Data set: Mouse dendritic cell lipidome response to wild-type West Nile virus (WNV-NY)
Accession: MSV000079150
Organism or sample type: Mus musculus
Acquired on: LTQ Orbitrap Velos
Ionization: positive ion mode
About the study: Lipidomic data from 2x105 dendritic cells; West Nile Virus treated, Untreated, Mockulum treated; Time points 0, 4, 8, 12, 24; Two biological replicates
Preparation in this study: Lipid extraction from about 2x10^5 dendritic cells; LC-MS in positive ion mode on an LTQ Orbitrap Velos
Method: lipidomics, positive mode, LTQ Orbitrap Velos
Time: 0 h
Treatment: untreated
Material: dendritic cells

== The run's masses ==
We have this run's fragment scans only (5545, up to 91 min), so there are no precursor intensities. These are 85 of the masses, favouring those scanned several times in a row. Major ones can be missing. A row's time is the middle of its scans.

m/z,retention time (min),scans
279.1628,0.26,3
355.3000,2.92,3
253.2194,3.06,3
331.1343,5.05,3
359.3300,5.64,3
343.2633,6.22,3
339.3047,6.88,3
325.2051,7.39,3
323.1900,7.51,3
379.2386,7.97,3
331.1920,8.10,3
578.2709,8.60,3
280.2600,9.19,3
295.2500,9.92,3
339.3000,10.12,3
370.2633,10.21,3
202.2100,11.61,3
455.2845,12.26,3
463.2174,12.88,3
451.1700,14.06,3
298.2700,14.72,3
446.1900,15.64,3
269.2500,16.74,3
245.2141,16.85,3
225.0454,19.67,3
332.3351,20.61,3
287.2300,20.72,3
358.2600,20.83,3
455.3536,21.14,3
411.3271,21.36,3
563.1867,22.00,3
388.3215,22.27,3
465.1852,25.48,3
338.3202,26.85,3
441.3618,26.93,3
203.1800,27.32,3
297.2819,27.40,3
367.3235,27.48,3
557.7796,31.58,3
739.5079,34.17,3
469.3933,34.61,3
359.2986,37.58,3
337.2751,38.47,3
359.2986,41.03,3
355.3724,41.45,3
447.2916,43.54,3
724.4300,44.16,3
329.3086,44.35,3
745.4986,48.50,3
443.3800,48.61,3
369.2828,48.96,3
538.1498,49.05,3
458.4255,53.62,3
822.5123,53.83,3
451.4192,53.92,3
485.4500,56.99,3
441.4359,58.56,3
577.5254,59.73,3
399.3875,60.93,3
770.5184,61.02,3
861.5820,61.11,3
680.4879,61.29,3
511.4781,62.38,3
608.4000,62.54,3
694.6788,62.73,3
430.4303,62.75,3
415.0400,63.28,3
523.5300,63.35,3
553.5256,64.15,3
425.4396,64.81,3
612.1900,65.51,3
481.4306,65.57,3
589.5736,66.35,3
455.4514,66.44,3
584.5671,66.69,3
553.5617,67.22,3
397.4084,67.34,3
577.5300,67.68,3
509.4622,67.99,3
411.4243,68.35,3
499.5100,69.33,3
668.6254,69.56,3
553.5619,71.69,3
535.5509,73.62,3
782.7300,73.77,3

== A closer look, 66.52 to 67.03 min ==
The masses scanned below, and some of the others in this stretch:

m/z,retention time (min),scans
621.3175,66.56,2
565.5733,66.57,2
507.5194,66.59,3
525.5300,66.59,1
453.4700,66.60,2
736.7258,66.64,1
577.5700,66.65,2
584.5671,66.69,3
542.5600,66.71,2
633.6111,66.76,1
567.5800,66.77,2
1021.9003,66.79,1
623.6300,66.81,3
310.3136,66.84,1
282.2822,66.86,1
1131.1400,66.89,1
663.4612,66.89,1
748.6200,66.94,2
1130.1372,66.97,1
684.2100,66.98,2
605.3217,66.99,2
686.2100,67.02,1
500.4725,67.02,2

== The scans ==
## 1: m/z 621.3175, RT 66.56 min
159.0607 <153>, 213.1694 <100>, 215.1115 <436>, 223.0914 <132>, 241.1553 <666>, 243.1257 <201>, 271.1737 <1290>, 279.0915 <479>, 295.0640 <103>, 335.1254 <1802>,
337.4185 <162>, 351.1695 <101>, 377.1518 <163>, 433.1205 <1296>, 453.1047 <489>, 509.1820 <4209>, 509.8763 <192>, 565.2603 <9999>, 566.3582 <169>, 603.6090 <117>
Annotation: Ion C33H51O7P2+, likely [M+H]+ of C33H50O7P2; structure open. Likely class: Benzene and substituted derivatives. This scan alone may not settle the call.
Peak assignments: m/z 565.2603 C29H43O7P2+ loss of C4H8
Chance of each structure for C33H50O7P2 [M+H]+: CC(C)(C)c1ccc(OP2OCC3(CO2)COP(=O)(Oc2ccc(C(C)(C)C)cc2C(C)(C)C)OC3)c(C(C)(C)C)c1 0.29; CC(C)(C)c1ccc(OP2(=O)OCC3(CO2)COP(=O)(c2ccc(C(C)(C)C)cc2C(C)(C)C)OC3)c(C(C)(C)C)c1 (in silico) 0.03; not listed 0.68

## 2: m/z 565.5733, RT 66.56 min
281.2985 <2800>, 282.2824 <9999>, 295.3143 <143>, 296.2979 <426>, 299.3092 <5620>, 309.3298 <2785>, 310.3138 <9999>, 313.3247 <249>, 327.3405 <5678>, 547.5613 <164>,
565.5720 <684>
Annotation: Likely N-[2-(hexadecanoylamino)ethyl]octadecanamide, CCCCCCCCCCCCCCCCCC(=O)NCCNC(=O)CCCCCCCCCCCCCCC or a close isomer (C36H72N2O2, [M+H]+). Likely class: Fatty Acyls.
Peak assignments: m/z 565.5720 C36H73N2O2+ (precursor); m/z 327.3405 C20H43N2O+; m/z 310.3138 C20H40NO+; m/z 309.3298 C20H41N2+; m/z 299.3092 C18H39N2O+; m/z 296.2979 C19H38NO+; m/z 282.2824 C18H36NO+; m/z 281.2985 C18H37N2+

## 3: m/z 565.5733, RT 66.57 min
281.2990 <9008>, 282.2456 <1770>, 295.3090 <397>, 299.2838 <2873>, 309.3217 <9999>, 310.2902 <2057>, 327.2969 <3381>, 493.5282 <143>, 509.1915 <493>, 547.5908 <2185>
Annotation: [M+H]+ of C36H72N2O2; a weak lead is N-[2-(hexadecanoylamino)ethyl]octadecanamide, CCCCCCCCCCCCCCCCCC(=O)NCCNC(=O)CCCCCCCCCCCCCCC or something close to it. This scan alone may not settle the call.
Peak assignments: m/z 309.3217 C21H41O+; m/z 282.2456 C17H32NO2+; m/z 281.2990 C18H37N2+

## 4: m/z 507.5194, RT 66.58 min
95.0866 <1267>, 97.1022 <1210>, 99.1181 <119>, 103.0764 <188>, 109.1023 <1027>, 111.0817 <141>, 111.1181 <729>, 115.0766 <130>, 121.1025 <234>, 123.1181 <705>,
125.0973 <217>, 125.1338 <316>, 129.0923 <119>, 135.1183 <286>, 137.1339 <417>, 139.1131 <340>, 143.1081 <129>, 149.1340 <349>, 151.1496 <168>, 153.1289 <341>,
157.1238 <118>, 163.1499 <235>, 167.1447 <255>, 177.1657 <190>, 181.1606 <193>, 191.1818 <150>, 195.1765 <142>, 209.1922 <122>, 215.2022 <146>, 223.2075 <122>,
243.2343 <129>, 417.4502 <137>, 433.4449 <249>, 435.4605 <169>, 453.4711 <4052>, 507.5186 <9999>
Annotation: Best ion formula, uncertain: C34H67O2+.
Peak assignments: m/z 507.5186 C34H67O2+ (precursor); m/z 453.4711 C30H61O2+ loss of C4H6; m/z 435.4605 C30H59O+ loss of C4H8O; m/z 433.4449 C30H57O+ loss of C4H10O; m/z 181.1606 C12H21O+; m/z 177.1657 C13H21+; m/z 167.1447 C11H19O+; m/z 163.1499 C12H19+; m/z 153.1289 C10H17O+; m/z 151.1496 C11H19+; m/z 149.1340 C11H17+; m/z 139.1131 C9H15O+; m/z 137.1339 C10H17+; m/z 135.1183 C10H15+; m/z 125.1338 C9H17+; m/z 125.0973 C8H13O+; m/z 123.1181 C9H15+; m/z 121.1025 C9H13+; m/z 111.1181 C8H15+; m/z 109.1023 C8H13+; m/z 103.0764 C5H11O2+; m/z 97.1022 C7H13+; m/z 95.0866 C7H11+

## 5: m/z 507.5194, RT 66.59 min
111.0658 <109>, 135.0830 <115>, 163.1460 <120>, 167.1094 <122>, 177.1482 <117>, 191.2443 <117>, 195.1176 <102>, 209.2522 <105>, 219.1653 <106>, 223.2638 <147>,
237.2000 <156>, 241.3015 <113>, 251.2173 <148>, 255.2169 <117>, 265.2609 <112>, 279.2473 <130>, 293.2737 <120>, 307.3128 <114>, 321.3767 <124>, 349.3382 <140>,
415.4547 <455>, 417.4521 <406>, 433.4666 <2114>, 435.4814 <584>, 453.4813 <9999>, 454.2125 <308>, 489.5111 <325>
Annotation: Best ion formula, uncertain: C34H67O2+. This scan alone may not settle the call.

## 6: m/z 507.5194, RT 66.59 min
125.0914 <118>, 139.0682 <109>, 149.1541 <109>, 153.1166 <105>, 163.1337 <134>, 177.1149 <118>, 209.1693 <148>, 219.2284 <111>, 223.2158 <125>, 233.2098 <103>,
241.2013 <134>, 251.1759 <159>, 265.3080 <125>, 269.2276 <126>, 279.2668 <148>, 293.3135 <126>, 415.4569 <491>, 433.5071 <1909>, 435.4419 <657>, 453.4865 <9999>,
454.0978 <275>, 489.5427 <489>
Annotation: Best ion formula, uncertain: C34H67O2+. This scan alone may not settle the call.

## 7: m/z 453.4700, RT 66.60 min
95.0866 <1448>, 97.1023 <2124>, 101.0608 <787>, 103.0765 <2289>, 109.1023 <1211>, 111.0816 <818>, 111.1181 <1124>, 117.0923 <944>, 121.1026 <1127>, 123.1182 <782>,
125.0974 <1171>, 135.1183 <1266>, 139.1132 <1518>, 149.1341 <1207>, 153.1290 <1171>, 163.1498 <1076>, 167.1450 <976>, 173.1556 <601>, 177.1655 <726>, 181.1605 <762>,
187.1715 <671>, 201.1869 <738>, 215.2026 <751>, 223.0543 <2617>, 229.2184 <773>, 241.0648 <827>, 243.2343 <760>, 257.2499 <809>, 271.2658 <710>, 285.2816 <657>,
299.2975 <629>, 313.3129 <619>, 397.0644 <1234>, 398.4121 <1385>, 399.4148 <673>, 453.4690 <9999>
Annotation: Best ion formula, uncertain: C30H61O2+. Likely class: Fatty Acyls.
Peak assignments: m/z 453.4690 C30H61O2+ (precursor); m/z 313.3129 C20H41O2+; m/z 299.2975 C19H39O2+; m/z 285.2816 C18H37O2+; m/z 271.2658 C17H35O2+; m/z 257.2499 C16H33O2+; m/z 243.2343 C15H31O2+; m/z 229.2184 C14H29O2+; m/z 215.2026 C13H27O2+; m/z 201.1869 C12H25O2+; m/z 187.1715 C11H23O2+; m/z 181.1605 C12H21O+; m/z 177.1655 C13H21+; m/z 173.1556 C10H21O2+; m/z 167.1450 C11H19O+; m/z 163.1498 C12H19+; m/z 153.1290 C10H17O+; m/z 149.1341 C11H17+; m/z 139.1132 C9H15O+; m/z 135.1183 C10H15+; m/z 125.0974 C8H13O+; m/z 123.1182 C9H15+; m/z 121.1026 C9H13+; m/z 117.0923 C6H13O2+; m/z 111.1181 C8H15+; m/z 111.0816 C7H11O+; m/z 109.1023 C8H13+; m/z 103.0765 C5H11O2+; m/z 101.0608 C5H9O2+; m/z 97.1023 C7H13+; m/z 95.0866 C7H11+

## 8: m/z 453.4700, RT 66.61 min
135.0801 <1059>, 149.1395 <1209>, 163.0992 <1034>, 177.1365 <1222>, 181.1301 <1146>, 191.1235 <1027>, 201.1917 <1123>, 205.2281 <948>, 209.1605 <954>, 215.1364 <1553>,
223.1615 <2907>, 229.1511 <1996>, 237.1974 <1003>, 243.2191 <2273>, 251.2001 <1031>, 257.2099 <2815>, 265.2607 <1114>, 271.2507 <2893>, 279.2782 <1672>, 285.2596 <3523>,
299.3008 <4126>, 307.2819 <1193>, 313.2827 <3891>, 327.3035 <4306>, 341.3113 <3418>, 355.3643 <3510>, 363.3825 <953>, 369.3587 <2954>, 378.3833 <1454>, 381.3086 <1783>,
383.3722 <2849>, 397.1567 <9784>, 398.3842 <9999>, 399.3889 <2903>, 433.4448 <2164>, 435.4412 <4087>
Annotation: Best ion formula, uncertain: C30H61O2+. This scan alone may not settle the call. Some main peaks are unassigned, so the spectrum may be mixed.

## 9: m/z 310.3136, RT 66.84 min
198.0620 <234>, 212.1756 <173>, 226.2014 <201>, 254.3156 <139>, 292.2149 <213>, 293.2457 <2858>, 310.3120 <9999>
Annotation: Best ion formula, uncertain: C20H40NO+. May be an in-source fragment.

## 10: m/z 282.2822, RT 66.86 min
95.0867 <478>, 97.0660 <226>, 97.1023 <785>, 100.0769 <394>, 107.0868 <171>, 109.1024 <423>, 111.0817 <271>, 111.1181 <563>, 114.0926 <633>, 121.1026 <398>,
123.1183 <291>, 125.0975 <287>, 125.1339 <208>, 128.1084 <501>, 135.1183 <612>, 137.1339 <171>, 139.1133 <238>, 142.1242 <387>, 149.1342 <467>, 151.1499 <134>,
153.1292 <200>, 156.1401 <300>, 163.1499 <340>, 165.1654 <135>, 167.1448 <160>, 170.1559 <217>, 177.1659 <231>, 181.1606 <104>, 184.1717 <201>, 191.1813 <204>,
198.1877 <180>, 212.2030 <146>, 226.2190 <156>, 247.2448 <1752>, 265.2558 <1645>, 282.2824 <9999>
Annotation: Probably FA 18:1 amide, C18H35NO, as [M+H]+.
Peak assignments: m/z 282.2824 C18H36NO+ (precursor); m/z 265.2558 C18H33O+ loss of NH3; m/z 247.2448 C18H31+ loss of H2O + NH3; m/z 226.2190 C14H28NO+ loss of C4H8; m/z 212.2030 C13H26NO+ loss of C5H10; m/z 198.1877 C12H24NO+ loss of C6H12; m/z 184.1717 C11H22NO+ loss of C7H14; m/z 181.1606 C12H21O+; m/z 170.1559 C10H20NO+; m/z 167.1448 C11H19O+; m/z 165.1654 C12H21+; m/z 156.1401 C9H18NO+; m/z 153.1292 C10H17O+; m/z 151.1499 C11H19+; m/z 149.1342 C11H17+; m/z 142.1242 C8H16NO+; m/z 139.1133 C9H15O+; m/z 137.1339 C10H17+; m/z 135.1183 C10H15+; m/z 128.1084 C7H14NO+; m/z 125.1339 C9H17+; m/z 125.0975 C8H13O+; m/z 123.1183 C9H15+; m/z 121.1026 C9H13+; m/z 114.0926 C6H12NO+; m/z 111.1181 C8H15+; m/z 111.0817 C7H11O+; m/z 109.1024 C8H13+; m/z 107.0868 C8H11+; m/z 100.0769 C5H10NO+; m/z 97.1023 C7H13+; m/z 97.0660 C6H9O+; m/z 95.0867 C7H11+

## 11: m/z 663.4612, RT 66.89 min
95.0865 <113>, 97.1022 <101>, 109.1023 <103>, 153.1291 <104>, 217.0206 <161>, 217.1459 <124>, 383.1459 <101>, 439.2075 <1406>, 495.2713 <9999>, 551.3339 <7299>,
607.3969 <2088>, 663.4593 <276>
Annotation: [M+H]+ of C42H63O4P, probably Tris(2,4-di-tert-butylphenyl)phosphate, CC(C)(C)c1ccc(OP(=O)(Oc2ccc(C(C)(C)C)cc2C(C)(C)C)Oc2ccc(C(C)(C)C)cc2C(C)(C)C)c(C(C)(C)C)c1. Likely class: Organic phosphoric acids and derivatives.
Peak assignments: m/z 663.4593 C42H64O4P+ (precursor); m/z 607.3969 C38H56O4P+ loss of C4H8; m/z 551.3339 C34H48O4P+; m/z 495.2713 C30H40O4P+; m/z 439.2075 C26H32O4P+
Chance of each structure for C42H63O4P [M+H]+: Tris(2,4-di-tert-butylphenyl)phosphate, CC(C)(C)c1ccc(OP(=O)(Oc2ccc(C(C)(C)C)cc2C(C)(C)C)Oc2ccc(C(C)(C)C)cc2C(C)(C)C)c(C(C)(C)C)c1 0.80; tris(3,5-ditert-butylphenyl) phosphate, CC(C)(C)c1cc(OP(=O)(Oc2cc(C(C)(C)C)cc(C(C)(C)C)c2)Oc2cc(C(C)(C)C)cc(C(C)(C)C)c2)cc(C(C)(C)C)c1 0.04; not listed 0.16

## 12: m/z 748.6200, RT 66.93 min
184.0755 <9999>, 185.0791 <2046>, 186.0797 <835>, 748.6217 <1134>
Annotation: [M+H]+ of PC O-34:0, C42H86NO7P.

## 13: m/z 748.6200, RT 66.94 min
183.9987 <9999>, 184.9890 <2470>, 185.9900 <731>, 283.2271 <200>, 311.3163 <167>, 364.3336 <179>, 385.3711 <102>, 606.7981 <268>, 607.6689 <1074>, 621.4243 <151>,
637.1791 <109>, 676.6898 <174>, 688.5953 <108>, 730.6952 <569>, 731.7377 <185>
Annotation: Ion formula C42H87NO7P+; adduct and structure open. This scan alone may not settle the call.

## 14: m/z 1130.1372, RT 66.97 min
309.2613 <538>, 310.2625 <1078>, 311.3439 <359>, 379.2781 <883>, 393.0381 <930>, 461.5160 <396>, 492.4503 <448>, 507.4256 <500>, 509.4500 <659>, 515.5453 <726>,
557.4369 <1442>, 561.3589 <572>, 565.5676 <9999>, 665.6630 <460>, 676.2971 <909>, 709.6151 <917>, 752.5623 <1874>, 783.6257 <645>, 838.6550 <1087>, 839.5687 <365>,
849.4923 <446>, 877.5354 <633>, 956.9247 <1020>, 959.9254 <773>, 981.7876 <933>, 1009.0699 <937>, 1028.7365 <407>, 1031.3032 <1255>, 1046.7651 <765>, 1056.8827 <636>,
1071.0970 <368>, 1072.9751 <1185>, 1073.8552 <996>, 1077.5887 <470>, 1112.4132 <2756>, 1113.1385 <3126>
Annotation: Best ion formula, uncertain: C72H145N4O4+. Another ion of the same compound would help confirm this.

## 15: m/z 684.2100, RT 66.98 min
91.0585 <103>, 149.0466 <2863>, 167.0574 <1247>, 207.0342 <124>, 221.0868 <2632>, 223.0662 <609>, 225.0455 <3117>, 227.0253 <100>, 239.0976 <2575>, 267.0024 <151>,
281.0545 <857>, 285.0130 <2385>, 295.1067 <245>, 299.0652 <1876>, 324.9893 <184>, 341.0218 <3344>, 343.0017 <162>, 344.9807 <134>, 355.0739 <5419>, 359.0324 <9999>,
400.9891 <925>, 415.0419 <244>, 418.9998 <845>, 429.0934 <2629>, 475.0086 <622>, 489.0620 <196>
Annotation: Likely siloxane background ion.

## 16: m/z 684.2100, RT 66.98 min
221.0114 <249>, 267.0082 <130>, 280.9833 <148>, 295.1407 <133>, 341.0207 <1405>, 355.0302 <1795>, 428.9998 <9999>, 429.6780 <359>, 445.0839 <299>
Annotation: Likely siloxane background ion. This scan alone may not settle the call.

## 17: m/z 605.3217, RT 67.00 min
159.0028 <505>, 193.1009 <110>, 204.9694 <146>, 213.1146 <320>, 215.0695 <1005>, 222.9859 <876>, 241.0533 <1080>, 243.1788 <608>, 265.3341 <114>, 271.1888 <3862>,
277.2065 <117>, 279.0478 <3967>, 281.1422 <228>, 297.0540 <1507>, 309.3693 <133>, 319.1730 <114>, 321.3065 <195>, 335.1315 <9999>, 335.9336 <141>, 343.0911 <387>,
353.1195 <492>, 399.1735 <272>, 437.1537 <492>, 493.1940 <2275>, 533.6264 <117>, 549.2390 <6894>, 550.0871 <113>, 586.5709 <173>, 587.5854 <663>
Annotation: Ion formula C33H51O6P2+; adduct and structure open. This scan alone may not settle the call.

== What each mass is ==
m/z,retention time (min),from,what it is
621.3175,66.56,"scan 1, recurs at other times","probably C33H50O7P2 [M+H]+ (perhaps background, or a peak's tail)"
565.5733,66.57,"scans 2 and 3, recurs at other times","likely N-[2-(hexadecanoylamino)ethyl]octadecanamide or an isomer, C36H72N2O2 [M+H]+, usually a lab contaminant (perhaps background, or a peak's tail)"
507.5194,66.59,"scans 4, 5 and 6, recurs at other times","tentatively C34H67O2+ (perhaps background, or a peak's tail)"
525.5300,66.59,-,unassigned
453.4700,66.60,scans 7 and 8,tentatively C30H61O2+
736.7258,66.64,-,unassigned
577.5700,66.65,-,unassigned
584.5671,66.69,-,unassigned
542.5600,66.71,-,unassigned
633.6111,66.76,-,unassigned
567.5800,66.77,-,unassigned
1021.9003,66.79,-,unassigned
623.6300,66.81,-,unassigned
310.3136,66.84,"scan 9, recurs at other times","tentatively C20H40NO+ (perhaps background, or a peak's tail)"
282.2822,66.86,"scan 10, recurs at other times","likely FA 18:1 amide, C18H35NO [M+H]+, usually a lab contaminant (perhaps background, or a peak's tail)"
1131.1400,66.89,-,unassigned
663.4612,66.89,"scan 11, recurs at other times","likely Tris(2,4-di-tert-butylphenyl)phosphate, C42H63O4P [M+H]+, usually a lab contaminant (perhaps background, or a peak's tail)"
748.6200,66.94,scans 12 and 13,"PC O-34:0, C42H86NO7P [M+H]+"
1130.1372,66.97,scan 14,tentatively C72H145N4O4+
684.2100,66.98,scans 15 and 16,probably a siloxane background ion
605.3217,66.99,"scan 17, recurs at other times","probably C33H51O6P2+ (perhaps background, or a peak's tail)"
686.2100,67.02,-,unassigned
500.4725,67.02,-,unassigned